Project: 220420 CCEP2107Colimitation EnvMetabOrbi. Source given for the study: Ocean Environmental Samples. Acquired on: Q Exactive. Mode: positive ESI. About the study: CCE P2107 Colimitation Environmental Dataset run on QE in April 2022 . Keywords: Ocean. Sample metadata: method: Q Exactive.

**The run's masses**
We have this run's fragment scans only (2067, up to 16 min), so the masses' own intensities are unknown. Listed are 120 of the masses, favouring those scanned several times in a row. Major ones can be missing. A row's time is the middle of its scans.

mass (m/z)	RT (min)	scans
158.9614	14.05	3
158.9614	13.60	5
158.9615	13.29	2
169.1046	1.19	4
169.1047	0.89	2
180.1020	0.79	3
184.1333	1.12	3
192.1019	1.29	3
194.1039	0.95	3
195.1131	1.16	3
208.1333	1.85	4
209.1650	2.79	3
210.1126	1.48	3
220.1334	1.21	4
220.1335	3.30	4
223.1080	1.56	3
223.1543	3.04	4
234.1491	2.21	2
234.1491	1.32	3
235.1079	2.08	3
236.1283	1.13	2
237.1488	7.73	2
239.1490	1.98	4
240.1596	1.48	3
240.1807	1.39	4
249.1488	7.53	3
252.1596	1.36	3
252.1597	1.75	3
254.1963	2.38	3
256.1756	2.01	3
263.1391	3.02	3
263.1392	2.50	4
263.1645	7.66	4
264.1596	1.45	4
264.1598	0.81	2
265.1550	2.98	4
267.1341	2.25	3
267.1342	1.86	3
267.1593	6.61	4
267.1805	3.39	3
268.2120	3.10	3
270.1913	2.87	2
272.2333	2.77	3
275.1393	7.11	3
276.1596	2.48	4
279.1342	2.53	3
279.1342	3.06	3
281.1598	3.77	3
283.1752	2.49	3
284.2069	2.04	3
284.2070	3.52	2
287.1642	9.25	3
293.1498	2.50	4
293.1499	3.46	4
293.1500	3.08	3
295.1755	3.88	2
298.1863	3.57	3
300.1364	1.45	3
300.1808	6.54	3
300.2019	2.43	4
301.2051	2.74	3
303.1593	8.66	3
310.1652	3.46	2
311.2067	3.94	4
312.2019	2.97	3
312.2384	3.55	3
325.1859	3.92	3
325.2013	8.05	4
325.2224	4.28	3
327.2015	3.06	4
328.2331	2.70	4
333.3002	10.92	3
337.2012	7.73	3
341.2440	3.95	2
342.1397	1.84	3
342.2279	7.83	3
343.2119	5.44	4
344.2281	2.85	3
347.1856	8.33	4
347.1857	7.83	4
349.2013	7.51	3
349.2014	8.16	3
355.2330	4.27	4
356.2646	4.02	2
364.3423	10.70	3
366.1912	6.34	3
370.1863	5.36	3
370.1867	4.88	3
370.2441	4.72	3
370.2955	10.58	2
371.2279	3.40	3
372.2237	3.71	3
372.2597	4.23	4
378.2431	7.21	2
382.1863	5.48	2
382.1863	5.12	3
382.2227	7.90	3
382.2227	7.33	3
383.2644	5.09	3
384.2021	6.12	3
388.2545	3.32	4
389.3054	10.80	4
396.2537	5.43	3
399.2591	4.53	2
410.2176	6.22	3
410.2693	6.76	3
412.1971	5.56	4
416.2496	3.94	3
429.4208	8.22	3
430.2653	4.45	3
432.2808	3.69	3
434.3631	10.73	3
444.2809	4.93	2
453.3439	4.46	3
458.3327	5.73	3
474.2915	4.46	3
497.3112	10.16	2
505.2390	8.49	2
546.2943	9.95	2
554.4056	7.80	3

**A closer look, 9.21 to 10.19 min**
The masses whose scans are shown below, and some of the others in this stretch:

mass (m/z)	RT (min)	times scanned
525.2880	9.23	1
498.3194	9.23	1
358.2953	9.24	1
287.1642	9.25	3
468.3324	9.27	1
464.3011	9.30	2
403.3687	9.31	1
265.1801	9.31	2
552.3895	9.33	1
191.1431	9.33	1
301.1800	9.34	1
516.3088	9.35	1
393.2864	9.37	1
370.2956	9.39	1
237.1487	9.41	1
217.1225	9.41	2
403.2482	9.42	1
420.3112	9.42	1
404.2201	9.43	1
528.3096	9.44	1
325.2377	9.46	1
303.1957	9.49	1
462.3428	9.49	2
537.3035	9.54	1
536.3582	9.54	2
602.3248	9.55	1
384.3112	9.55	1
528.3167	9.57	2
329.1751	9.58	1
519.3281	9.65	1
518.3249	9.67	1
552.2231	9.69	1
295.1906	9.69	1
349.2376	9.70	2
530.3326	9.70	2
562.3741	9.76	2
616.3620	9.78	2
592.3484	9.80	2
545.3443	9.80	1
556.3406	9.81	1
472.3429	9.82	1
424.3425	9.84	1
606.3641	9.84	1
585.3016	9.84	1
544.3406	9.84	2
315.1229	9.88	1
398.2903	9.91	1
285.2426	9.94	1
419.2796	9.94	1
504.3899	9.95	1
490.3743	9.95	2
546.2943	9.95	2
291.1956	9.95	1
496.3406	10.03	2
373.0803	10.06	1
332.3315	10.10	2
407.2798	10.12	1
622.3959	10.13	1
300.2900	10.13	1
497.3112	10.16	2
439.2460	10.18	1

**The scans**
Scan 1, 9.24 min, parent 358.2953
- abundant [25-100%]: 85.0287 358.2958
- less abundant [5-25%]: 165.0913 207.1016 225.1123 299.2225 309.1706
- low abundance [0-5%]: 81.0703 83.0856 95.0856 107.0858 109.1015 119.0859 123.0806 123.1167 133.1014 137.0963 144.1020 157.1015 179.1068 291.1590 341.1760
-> [M+H]+ of CAR 13:0, C20H39NO4 (rule-based lipid annotation). The spectrum gives chain length, not branching or attachment site.
Peak formulas, by exact mass:
- 85.0287 C4H5O2+
- 109.1015 C8H13+
- 165.0913 C10H13O2+
- 179.1068 C11H15O2+
- 299.2225 C17H31O4+
- 358.2958 C20H40NO4+ (precursor)

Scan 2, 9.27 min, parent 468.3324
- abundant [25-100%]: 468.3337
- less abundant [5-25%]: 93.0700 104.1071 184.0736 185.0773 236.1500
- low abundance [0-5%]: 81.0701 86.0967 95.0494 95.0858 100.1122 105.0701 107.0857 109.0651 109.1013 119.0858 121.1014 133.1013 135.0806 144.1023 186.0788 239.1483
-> Level 3: LDGTS 16:3 | C26H45NO6 | [M+H]+.
Peak formulas, by exact mass:
- 81.0701 C6H9+
- 93.0700 C7H9+
- 95.0494 C6H7O+
- 95.0858 C7H11+
- 100.1122 C6H14N+
- 105.0701 C8H9+
- 107.0857 C8H11+
- 109.0651 C7H9O+
- 109.1013 C8H13+
- 119.0858 C9H11+
- 133.1013 C10H13+
- 135.0806 C9H11O+
- 144.1023 C7H14NO2+
- 236.1500 C10H22NO5+
- 239.1483 C10H23O6+
- 468.3337 C26H46NO6+ (precursor)

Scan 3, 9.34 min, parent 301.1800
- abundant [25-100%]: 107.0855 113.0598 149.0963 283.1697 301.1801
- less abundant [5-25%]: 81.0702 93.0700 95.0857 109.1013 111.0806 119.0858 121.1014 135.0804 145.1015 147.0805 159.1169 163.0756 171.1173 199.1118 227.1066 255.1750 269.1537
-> Composition C19H25O3+; not identified further. Confidence 1.00.
Peak formulas, by exact mass:
- 81.0702 C6H9+
- 93.0700 C7H9+
- 95.0857 C7H11+
- 107.0855 C8H11+
- 109.1013 C8H13+
- 111.0806 C7H11O+
- 113.0598 C6H9O2+
- 119.0858 C9H11+
- 135.0804 C9H11O+
- 145.1015 C11H13+
- 147.0805 C10H11O+
- 149.0963 C10H13O+
- 159.1169 C12H15+
- 163.0756 C10H11O2+
- 171.1173 C13H15+
- 199.1118 C14H15O+
- 227.1066 C15H15O2+
- 255.1750 C18H23O+
- 269.1537 C18H21O2+
- 283.1697 C19H23O2+
- 301.1801 C19H25O3+ (precursor)

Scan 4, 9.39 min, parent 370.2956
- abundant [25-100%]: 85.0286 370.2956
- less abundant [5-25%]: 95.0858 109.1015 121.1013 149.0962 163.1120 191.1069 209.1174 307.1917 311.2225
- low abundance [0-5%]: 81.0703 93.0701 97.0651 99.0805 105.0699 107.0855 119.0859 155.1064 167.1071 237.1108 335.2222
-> Lipid: CAR 14:1 (C21H39NO4, [M+H]+). The chain is known only by its carbons and double bonds.
Peak formulas, by exact mass:
- 81.0703 C6H9+
- 85.0286 C4H5O2+
- 95.0858 C7H11+
- 107.0855 C8H11+
- 109.1015 C8H13+
- 119.0859 C9H11+
- 149.0962 C10H13O+
- 163.1120 C11H15O+
- 167.1071 C10H15O2+
- 191.1069 C12H15O2+
- 311.2225 C18H31O4+
- 370.2956 C21H40NO4+ (precursor)

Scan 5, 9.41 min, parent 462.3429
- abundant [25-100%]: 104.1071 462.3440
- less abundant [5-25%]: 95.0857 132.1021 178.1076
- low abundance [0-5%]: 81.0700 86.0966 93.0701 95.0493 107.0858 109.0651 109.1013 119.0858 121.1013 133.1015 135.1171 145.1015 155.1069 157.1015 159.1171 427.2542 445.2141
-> [M+H]+ of C24H47NO7; a weak lead is LDGCC 14:0, CCCCCCCCCCCCCC(=O)OCC(O)COC(OCC[N+](C)(C)C)C(=O)[O-] or something close to it. Confidence 0.64.
Possible structures for C24H47NO7 [M+H]+ (probability):
- LDGCC 14:0, CCCCCCCCCCCCCC(=O)OCC(O)COC(OCC[N+](C)(C)C)C(=O)[O-]: 0.43
- other: 0.57
Peak formulas, by exact mass:
- 86.0966 C5H12N+
- 95.0857 C7H11+
- 104.1071 C5H14NO+
- 107.0858 C8H11+
- 109.1013 C8H13+
- 132.1021 C6H14NO2+
- 178.1076 C7H16NO4+
- 462.3440 C24H48NO7+ (precursor)

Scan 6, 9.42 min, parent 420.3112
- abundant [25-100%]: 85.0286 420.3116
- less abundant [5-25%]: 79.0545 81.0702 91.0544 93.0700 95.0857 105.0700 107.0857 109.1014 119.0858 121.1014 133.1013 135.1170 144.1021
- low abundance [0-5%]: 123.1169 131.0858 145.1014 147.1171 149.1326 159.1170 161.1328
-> Composition C25H42NO4+; not identified further. Confidence 1.00.
Peak formulas, by exact mass:
- 79.0545 C6H7+
- 81.0702 C6H9+
- 85.0286 C4H5O2+
- 91.0544 C7H7+
- 93.0700 C7H9+
- 95.0857 C7H11+
- 105.0700 C8H9+
- 107.0857 C8H11+
- 109.1014 C8H13+
- 119.0858 C9H11+
- 133.1013 C10H13+
- 135.1170 C10H15+
- 144.1021 C7H14NO2+
- 147.1171 C11H15+
- 149.1326 C11H17+
- 161.1328 C12H17+
- 420.3116 C25H42NO4+ (precursor)

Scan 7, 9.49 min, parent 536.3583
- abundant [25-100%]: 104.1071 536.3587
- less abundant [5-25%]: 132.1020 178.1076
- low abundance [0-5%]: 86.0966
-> [M+H]+ of C30H49NO7; probably LDGCC 20:5, CCC=CCC=CCC=CCC=CCC=CCCCC(=O)OCC(O)COC(OCC[N+](C)(C)C)C(=O)[O-] or a near isomer. This scan alone may not settle the call. Confidence 0.77.
Possible structures for C30H49NO7 [M+H]+ (probability):
- LDGCC 20:5, CCC=CCC=CCC=CCC=CCC=CCCCC(=O)OCC(O)COC(OCC[N+](C)(C)C)C(=O)[O-]: 0.23
- other: 0.77
Peak formulas, by exact mass:
- 86.0966 C5H12N+
- 104.1071 C5H14NO+
- 132.1020 C6H14NO2+
- 178.1076 C7H16NO4+
- 536.3587 C30H50NO7+ (precursor)

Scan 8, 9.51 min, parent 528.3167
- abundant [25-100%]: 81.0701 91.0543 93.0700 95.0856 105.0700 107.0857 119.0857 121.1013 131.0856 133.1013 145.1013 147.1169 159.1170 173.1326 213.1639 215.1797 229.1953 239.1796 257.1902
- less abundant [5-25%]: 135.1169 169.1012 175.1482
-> Ion formula probably C27H46NO9+. Confidence 0.60.
Peak formulas, by exact mass:
- 81.0701 C6H9+
- 91.0543 C7H7+
- 93.0700 C7H9+
- 95.0856 C7H11+
- 105.0700 C8H9+
- 107.0857 C8H11+
- 119.0857 C9H11+
- 131.0856 C10H11+
- 133.1013 C10H13+
- 135.1169 C10H15+
- 145.1013 C11H13+
- 147.1169 C11H15+
- 159.1170 C12H15+
- 169.1012 C13H13+
- 173.1326 C13H17+
- 175.1482 C13H19+
- 213.1639 C16H21+
- 215.1797 C16H23+
- 229.1953 C17H25+
- 239.1796 C18H23+
- 257.1902 C18H25O+

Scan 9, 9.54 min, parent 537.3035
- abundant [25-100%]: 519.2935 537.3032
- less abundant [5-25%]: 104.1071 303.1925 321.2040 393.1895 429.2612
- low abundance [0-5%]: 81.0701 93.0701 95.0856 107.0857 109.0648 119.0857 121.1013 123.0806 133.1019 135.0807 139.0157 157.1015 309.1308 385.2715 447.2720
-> C27H46NaO9+; most likely C27H46O9 as [M+Na]+. No structure assigned. Confidence 0.97.
Peak formulas, by exact mass:
- 81.0701 C6H9+
- 93.0701 C7H9+
- 95.0856 C7H11+
- 107.0857 C8H11+
- 109.0648 C7H9O+
- 119.0857 C9H11+
- 123.0806 C8H11O+
- 133.1019 C10H13+
- 135.0807 C9H11O+
- 157.1015 C12H13+
- 303.1925 C17H28NaO3+
- 309.1308 C14H22NaO6+
- 321.2040 C17H30NaO4+
- 385.2715 C23H38NaO3+
- 393.1895 C19H30NaO7+
- 429.2612 C24H38NaO5+
- 447.2720 C24H40NaO6+
- 519.2935 C27H44NaO8+
- 537.3032 C27H46NaO9+ (precursor)

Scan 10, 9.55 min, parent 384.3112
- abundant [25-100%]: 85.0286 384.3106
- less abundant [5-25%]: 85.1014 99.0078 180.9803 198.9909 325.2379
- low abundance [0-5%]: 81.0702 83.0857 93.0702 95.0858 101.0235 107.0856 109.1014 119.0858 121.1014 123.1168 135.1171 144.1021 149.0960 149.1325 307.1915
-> Lipid: CAR 15:1 (C22H41NO4, [M+H]+). Double-bond position and branching are not determined.
Peak formulas, by exact mass:
- 83.0857 C6H11+
- 85.0286 C4H5O2+
- 85.1014 C6H13+
- 99.0078 C4H3O3+
- 107.0856 C8H11+
- 109.1014 C8H13+
- 325.2379 C19H33O4+
- 384.3106 C22H42NO4+ (precursor)

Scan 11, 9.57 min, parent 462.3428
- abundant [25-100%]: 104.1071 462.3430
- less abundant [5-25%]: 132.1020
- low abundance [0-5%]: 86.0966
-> Composition C24H48NO7+; not identified further. Confidence 0.90.
Peak formulas, by exact mass:
- 104.1071 C5H14NO+
- 132.1020 C6H14NO2+
- 462.3430 C24H48NO7+ (precursor)

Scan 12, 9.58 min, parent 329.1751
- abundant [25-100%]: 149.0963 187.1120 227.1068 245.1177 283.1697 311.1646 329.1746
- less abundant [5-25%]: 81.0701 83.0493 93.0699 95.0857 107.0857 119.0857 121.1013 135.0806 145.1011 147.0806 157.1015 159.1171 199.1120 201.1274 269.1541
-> Composition C20H25O4+; not identified further. Confidence 0.99.
Peak formulas, by exact mass:
- 81.0701 C6H9+
- 83.0493 C5H7O+
- 93.0699 C7H9+
- 95.0857 C7H11+
- 107.0857 C8H11+
- 119.0857 C9H11+
- 135.0806 C9H11O+
- 145.1011 C11H13+
- 147.0806 C10H11O+
- 149.0963 C10H13O+
- 157.1015 C12H13+
- 159.1171 C12H15+
- 187.1120 C13H15O+
- 199.1120 C14H15O+
- 201.1274 C14H17O+
- 227.1068 C15H15O2+
- 245.1177 C15H17O3+
- 269.1541 C18H21O2+
- 283.1697 C19H23O2+
- 311.1646 C20H23O3+
- 329.1746 C20H25O4+ (precursor)

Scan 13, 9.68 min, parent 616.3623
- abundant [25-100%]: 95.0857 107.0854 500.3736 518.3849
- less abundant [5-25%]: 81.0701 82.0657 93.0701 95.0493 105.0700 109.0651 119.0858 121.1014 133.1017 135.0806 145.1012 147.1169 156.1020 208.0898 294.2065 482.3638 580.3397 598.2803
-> Precursor loses H3PO4 to 518.3849. Small ions: 156.1020 C8H14NO2+, 147.1169 C11H15+, 145.1012 C11H13+, 135.0806 C9H11O+, 133.1017 C10H13+, 119.0858 C9H11+, 109.0651 C7H9O+, 107.0854 C8H11+, 105.0700 C8H9+, 95.0857 C7H11+, 95.0493 C6H7O+, 93.0701 C7H9+, 82.0657 C5H8N+, 81.0701 C6H9+.

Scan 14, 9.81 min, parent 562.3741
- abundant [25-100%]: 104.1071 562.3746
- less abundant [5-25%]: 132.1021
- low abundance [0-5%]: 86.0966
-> [M+H]+ of C32H51NO7; a weak lead is LDGCC 22:6, CCC=CCC=CCC=CCC=CCC=CCC=CCCC(=O)OCC(O)COC(OCC[N+](C)(C)C)C(=O)[O-] or something close to it. Confidence 0.67.
Peak formulas, by exact mass:
- 86.0966 C5H12N+
- 104.1071 C5H14NO+
- 132.1021 C6H14NO2+
- 562.3746 C32H52NO7+ (precursor)

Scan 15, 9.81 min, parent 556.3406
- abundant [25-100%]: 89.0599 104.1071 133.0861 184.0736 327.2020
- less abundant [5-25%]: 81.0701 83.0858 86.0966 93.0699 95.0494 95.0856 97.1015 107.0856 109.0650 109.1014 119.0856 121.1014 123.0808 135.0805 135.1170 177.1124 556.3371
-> Level 3: LPC 21:5 | C29H50NO7P | [M+H]+.
Peak formulas, by exact mass:
- 81.0701 C6H9+
- 83.0858 C6H11+
- 86.0966 C5H12N+
- 93.0699 C7H9+
- 95.0494 C6H7O+
- 95.0856 C7H11+
- 97.1015 C7H13+
- 104.1071 C5H14NO+
- 107.0856 C8H11+
- 109.0650 C7H9O+
- 109.1014 C8H13+
- 119.0856 C9H11+
- 123.0808 C8H11O+
- 135.0805 C9H11O+
- 135.1170 C10H15+
- 184.0736 C5H15NO4P+
- 556.3371 C29H51NO7P+ (precursor)

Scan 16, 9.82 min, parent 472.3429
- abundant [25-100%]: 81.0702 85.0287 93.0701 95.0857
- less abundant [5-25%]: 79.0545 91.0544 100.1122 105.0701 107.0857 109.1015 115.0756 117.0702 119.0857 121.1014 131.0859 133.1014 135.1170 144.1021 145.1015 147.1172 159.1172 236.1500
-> Composition C29H46NO4+; not identified further. Confidence 1.00.
Peak formulas, by exact mass:
- 79.0545 C6H7+
- 81.0702 C6H9+
- 85.0287 C4H5O2+
- 91.0544 C7H7+
- 93.0701 C7H9+
- 95.0857 C7H11+
- 100.1122 C6H14N+
- 105.0701 C8H9+
- 107.0857 C8H11+
- 109.1015 C8H13+
- 115.0756 C6H11O2+
- 117.0702 C9H9+
- 119.0857 C9H11+
- 131.0859 C10H11+
- 133.1014 C10H13+
- 135.1170 C10H15+
- 144.1021 C7H14NO2+
- 145.1015 C11H13+
- 147.1172 C11H15+
- 159.1172 C12H15+

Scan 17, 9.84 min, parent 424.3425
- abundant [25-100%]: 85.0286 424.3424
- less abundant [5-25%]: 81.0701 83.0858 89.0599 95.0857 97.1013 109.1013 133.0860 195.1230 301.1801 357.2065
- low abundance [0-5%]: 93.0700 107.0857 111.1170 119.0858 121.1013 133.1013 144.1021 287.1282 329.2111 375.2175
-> Composition C25H46NO4+; not identified further. Confidence 0.99.
Peak formulas, by exact mass:
- 81.0701 C6H9+
- 83.0858 C6H11+
- 85.0286 C4H5O2+
- 95.0857 C7H11+
- 97.1013 C7H13+
- 109.1013 C8H13+
- 144.1021 C7H14NO2+
- 424.3424 C25H46NO4+ (precursor)

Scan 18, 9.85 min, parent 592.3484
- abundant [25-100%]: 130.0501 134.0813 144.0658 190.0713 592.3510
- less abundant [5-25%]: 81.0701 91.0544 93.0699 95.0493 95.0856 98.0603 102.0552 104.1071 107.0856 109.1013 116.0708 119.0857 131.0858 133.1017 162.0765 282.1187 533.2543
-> Ion formula probably C32H50NO9+. This scan alone may not settle the call. Confidence 0.73.
Peak formulas, by exact mass:
- 81.0701 C6H9+
- 91.0544 C7H7+
- 93.0699 C7H9+
- 95.0493 C6H7O+
- 95.0856 C7H11+
- 98.0603 C5H8NO+
- 102.0552 C4H8NO2+
- 104.1071 C5H14NO+
- 107.0856 C8H11+
- 109.1013 C8H13+
- 116.0708 C5H10NO2+
- 119.0857 C9H11+
- 130.0501 C5H8NO3+
- 131.0858 C10H11+
- 133.1017 C10H13+
- 134.0813 C5H12NO3+
- 144.0658 C6H10NO3+
- 162.0765 C6H12NO4+
- 190.0713 C7H12NO5+
- 282.1187 C10H20NO8+
- 592.3510 C32H50NO9+ (precursor)

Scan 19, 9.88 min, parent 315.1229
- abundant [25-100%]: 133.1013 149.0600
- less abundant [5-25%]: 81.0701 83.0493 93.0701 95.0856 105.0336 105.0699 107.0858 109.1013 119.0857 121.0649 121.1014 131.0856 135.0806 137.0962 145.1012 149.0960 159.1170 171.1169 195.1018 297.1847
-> C18H19O5+; most likely C18H18O5 as [M+H]+. No structure assigned. Confidence 0.86.
Possible structures for C18H18O5 [M+H]+ (probability):
- Diethylene glycol dibenzoate, O=C(OCCOCCOC(=O)c1ccccc1)c1ccccc1: 0.10
- other: 0.90
Peak formulas, by exact mass:
- 81.0701 C6H9+
- 83.0493 C5H7O+
- 93.0701 C7H9+
- 95.0856 C7H11+
- 105.0336 C7H5O+
- 105.0699 C8H9+
- 107.0858 C8H11+
- 109.1013 C8H13+
- 119.0857 C9H11+
- 121.0649 C8H9O+
- 131.0856 C10H11+
- 133.1013 C10H13+
- 135.0806 C9H11O+
- 137.0962 C9H13O+
- 145.1012 C11H13+
- 149.0600 C9H9O2+
- 149.0960 C10H13O+
- 159.1170 C12H15+
- 171.1169 C13H15+
- 195.1018 C11H15O3+

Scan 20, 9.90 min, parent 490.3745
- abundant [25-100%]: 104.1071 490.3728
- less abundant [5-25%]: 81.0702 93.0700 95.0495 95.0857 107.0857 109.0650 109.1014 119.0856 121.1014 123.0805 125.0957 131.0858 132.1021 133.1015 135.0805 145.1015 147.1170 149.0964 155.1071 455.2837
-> Ion formula probably C26H52NO7+. Confidence 0.56.
Peak formulas, by exact mass:
- 81.0702 C6H9+
- 93.0700 C7H9+
- 95.0495 C6H7O+
- 95.0857 C7H11+
- 104.1071 C5H14NO+
- 107.0857 C8H11+
- 109.0650 C7H9O+
- 109.1014 C8H13+
- 119.0856 C9H11+
- 123.0805 C8H11O+
- 125.0957 C8H13O+
- 131.0858 C10H11+
- 132.1021 C6H14NO2+
- 133.1015 C10H13+
- 135.0805 C9H11O+
- 145.1015 C11H13+
- 147.1170 C11H15+
- 149.0964 C10H13O+
- 155.1071 C9H15O2+
- 490.3728 C26H52NO7+ (precursor)

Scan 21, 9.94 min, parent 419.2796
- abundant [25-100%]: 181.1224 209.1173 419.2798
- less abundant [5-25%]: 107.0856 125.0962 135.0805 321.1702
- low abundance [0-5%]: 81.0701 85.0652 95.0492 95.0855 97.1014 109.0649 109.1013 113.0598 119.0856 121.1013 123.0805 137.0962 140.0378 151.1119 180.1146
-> Composition C25H39O5+; not identified further. Confidence 1.00. Likely class: Prenol lipids.
Peak formulas, by exact mass:
- 81.0701 C6H9+
- 85.0652 C5H9O+
- 95.0492 C6H7O+
- 95.0855 C7H11+
- 97.1014 C7H13+
- 107.0856 C8H11+
- 109.0649 C7H9O+
- 109.1013 C8H13+
- 113.0598 C6H9O2+
- 119.0856 C9H11+
- 123.0805 C8H11O+
- 125.0962 C8H13O+
- 135.0805 C9H11O+
- 137.0962 C9H13O+
- 151.1119 C10H15O+
- 181.1224 C11H17O2+
- 209.1173 C12H17O3+
- 321.1702 C18H25O5+
- 419.2798 C25H39O5+ (precursor)

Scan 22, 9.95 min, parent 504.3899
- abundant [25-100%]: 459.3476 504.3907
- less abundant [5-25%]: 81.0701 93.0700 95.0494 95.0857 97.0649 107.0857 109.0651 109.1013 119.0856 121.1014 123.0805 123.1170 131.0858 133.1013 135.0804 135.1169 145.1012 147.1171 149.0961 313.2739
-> Small ions: 149.0961 C10H13O+, 147.1171 C11H15+, 145.1012 C11H13+, 135.1169 C10H15+, 135.0804 C9H11O+, 133.1013 C10H13+, 131.0858 C10H11+, 123.1170 C9H15+, 123.0805 C8H11O+, 119.0856 C9H11+, 109.1013 C8H13+, 109.0651 C7H9O+, 107.0857 C8H11+, 97.0649 C6H9O+, 95.0857 C7H11+, 95.0494 C6H7O+, 93.0700 C7H9+, 81.0701 C6H9+.

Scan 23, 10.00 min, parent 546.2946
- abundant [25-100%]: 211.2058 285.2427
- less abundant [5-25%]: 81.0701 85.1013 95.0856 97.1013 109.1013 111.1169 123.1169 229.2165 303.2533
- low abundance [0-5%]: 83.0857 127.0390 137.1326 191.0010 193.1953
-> A weak lead: SQMG 14:0, C23H44O11S, [M+NH4]+. Confidence 0.67.
Peak formulas, by exact mass:
- 81.0701 C6H9+
- 85.1013 C6H13+
- 95.0856 C7H11+
- 97.1013 C7H13+
- 109.1013 C8H13+
- 111.1169 C8H15+
- 123.1169 C9H15+
- 211.2058 C14H27O+
- 229.2165 C14H29O2+
- 285.2427 C17H33O3+
- 303.2533 C17H35O4+

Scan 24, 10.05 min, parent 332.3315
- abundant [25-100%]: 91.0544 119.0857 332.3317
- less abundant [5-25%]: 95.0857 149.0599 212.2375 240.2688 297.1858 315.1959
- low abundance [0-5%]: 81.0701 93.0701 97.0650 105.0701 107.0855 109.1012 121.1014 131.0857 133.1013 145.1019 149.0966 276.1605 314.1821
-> Composition C23H42N+; not identified further. This scan alone may not settle the call. Confidence 0.93.
Peak formulas, by exact mass:
- 81.0701 C6H9+
- 91.0544 C7H7+
- 95.0857 C7H11+
- 119.0857 C9H11+
- 212.2375 C14H30N+
- 240.2688 C16H34N+
- 332.3317 C23H42N+ (precursor)

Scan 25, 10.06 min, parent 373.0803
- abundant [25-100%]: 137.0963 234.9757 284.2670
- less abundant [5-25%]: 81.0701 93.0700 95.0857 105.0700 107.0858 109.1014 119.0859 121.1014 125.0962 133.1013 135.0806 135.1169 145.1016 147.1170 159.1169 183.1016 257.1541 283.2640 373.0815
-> Small ions: 159.1169 C12H15+, 147.1170 C11H15+, 145.1016 C11H13+, 137.0963 C9H13O+, 135.1169 C10H15+, 135.0806 C9H11O+, 133.1013 C10H13+, 125.0962 C8H13O+, 119.0859 C9H11+, 109.1014 C8H13+, 107.0858 C8H11+, 105.0700 C8H9+, 95.0857 C7H11+, 93.0700 C7H9+, 81.0701 C6H9+.

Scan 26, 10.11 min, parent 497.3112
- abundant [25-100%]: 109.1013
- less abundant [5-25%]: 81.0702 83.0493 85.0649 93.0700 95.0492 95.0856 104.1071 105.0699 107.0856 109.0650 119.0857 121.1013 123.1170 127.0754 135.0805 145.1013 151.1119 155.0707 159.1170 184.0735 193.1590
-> C27H45O8+; most likely C27H44O8 as [M+H]+. No structure assigned. Confidence 0.84.
Peak formulas, by exact mass:
- 81.0702 C6H9+
- 83.0493 C5H7O+
- 85.0649 C5H9O+
- 93.0700 C7H9+
- 95.0492 C6H7O+
- 95.0856 C7H11+
- 105.0699 C8H9+
- 107.0856 C8H11+
- 109.0650 C7H9O+
- 109.1013 C8H13+
- 119.0857 C9H11+
- 123.1170 C9H15+
- 127.0754 C7H11O2+
- 135.0805 C9H11O+
- 145.1013 C11H13+
- 151.1119 C10H15O+
- 155.0707 C8H11O3+
- 159.1170 C12H15+
- 193.1590 C13H21O+

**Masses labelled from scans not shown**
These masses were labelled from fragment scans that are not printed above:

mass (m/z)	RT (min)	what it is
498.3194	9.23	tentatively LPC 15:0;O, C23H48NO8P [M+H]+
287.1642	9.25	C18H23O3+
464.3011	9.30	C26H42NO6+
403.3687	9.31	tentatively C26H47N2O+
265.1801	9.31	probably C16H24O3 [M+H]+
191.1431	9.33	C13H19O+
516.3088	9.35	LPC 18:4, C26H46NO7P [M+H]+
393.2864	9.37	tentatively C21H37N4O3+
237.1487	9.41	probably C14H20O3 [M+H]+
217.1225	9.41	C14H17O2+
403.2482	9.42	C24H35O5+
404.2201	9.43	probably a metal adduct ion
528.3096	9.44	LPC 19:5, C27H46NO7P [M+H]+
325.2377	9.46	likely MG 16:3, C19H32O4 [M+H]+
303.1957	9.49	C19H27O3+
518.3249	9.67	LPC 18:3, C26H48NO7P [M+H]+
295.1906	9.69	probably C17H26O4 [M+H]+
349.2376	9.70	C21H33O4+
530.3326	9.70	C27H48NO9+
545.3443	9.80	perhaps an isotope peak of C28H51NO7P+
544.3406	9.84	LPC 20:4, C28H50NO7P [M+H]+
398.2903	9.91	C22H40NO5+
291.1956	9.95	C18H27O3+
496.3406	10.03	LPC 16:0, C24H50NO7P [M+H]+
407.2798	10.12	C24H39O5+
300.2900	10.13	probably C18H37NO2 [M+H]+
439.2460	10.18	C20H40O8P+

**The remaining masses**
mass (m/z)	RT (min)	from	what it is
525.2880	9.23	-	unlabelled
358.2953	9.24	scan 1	CAR 13:0, C20H39NO4 [M+H]+
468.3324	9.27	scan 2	LDGTS 16:3, C26H45NO6 [M+H]+
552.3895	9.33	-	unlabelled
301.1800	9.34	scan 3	C19H25O3+
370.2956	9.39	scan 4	CAR 14:1, C21H39NO4 [M+H]+
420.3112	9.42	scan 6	C25H42NO4+
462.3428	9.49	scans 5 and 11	tentatively LDGCC 14:0 or an isomer, C24H47NO7 [M+H]+
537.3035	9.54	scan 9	probably C27H46O9 [M+Na]+
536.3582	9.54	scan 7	likely LDGCC 20:5 or an isomer, C30H49NO7 [M+H]+
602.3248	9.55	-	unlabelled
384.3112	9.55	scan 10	CAR 15:1, C22H41NO4 [M+H]+
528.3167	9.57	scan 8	tentatively C27H46NO9+
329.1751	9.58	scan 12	C20H25O4+
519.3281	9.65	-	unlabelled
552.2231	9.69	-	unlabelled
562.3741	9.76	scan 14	tentatively LDGCC 22:6 or an isomer, C32H51NO7 [M+H]+
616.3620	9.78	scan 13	unlabelled
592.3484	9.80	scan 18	tentatively C32H50NO9+
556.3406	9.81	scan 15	LPC 21:5, C29H50NO7P [M+H]+
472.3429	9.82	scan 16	C29H46NO4+
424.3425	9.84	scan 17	C25H46NO4+
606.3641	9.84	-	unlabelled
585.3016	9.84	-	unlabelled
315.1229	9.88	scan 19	probably C18H18O5 [M+H]+
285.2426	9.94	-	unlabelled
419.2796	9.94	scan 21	C25H39O5+
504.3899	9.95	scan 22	unlabelled
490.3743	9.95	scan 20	tentatively C26H52NO7+
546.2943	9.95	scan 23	tentatively SQMG 14:0, C23H44O11S [M+NH4]+
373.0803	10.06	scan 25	unlabelled
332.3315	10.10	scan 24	probably C23H42N+
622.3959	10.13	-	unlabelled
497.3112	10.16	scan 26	probably C27H44O8 [M+H]+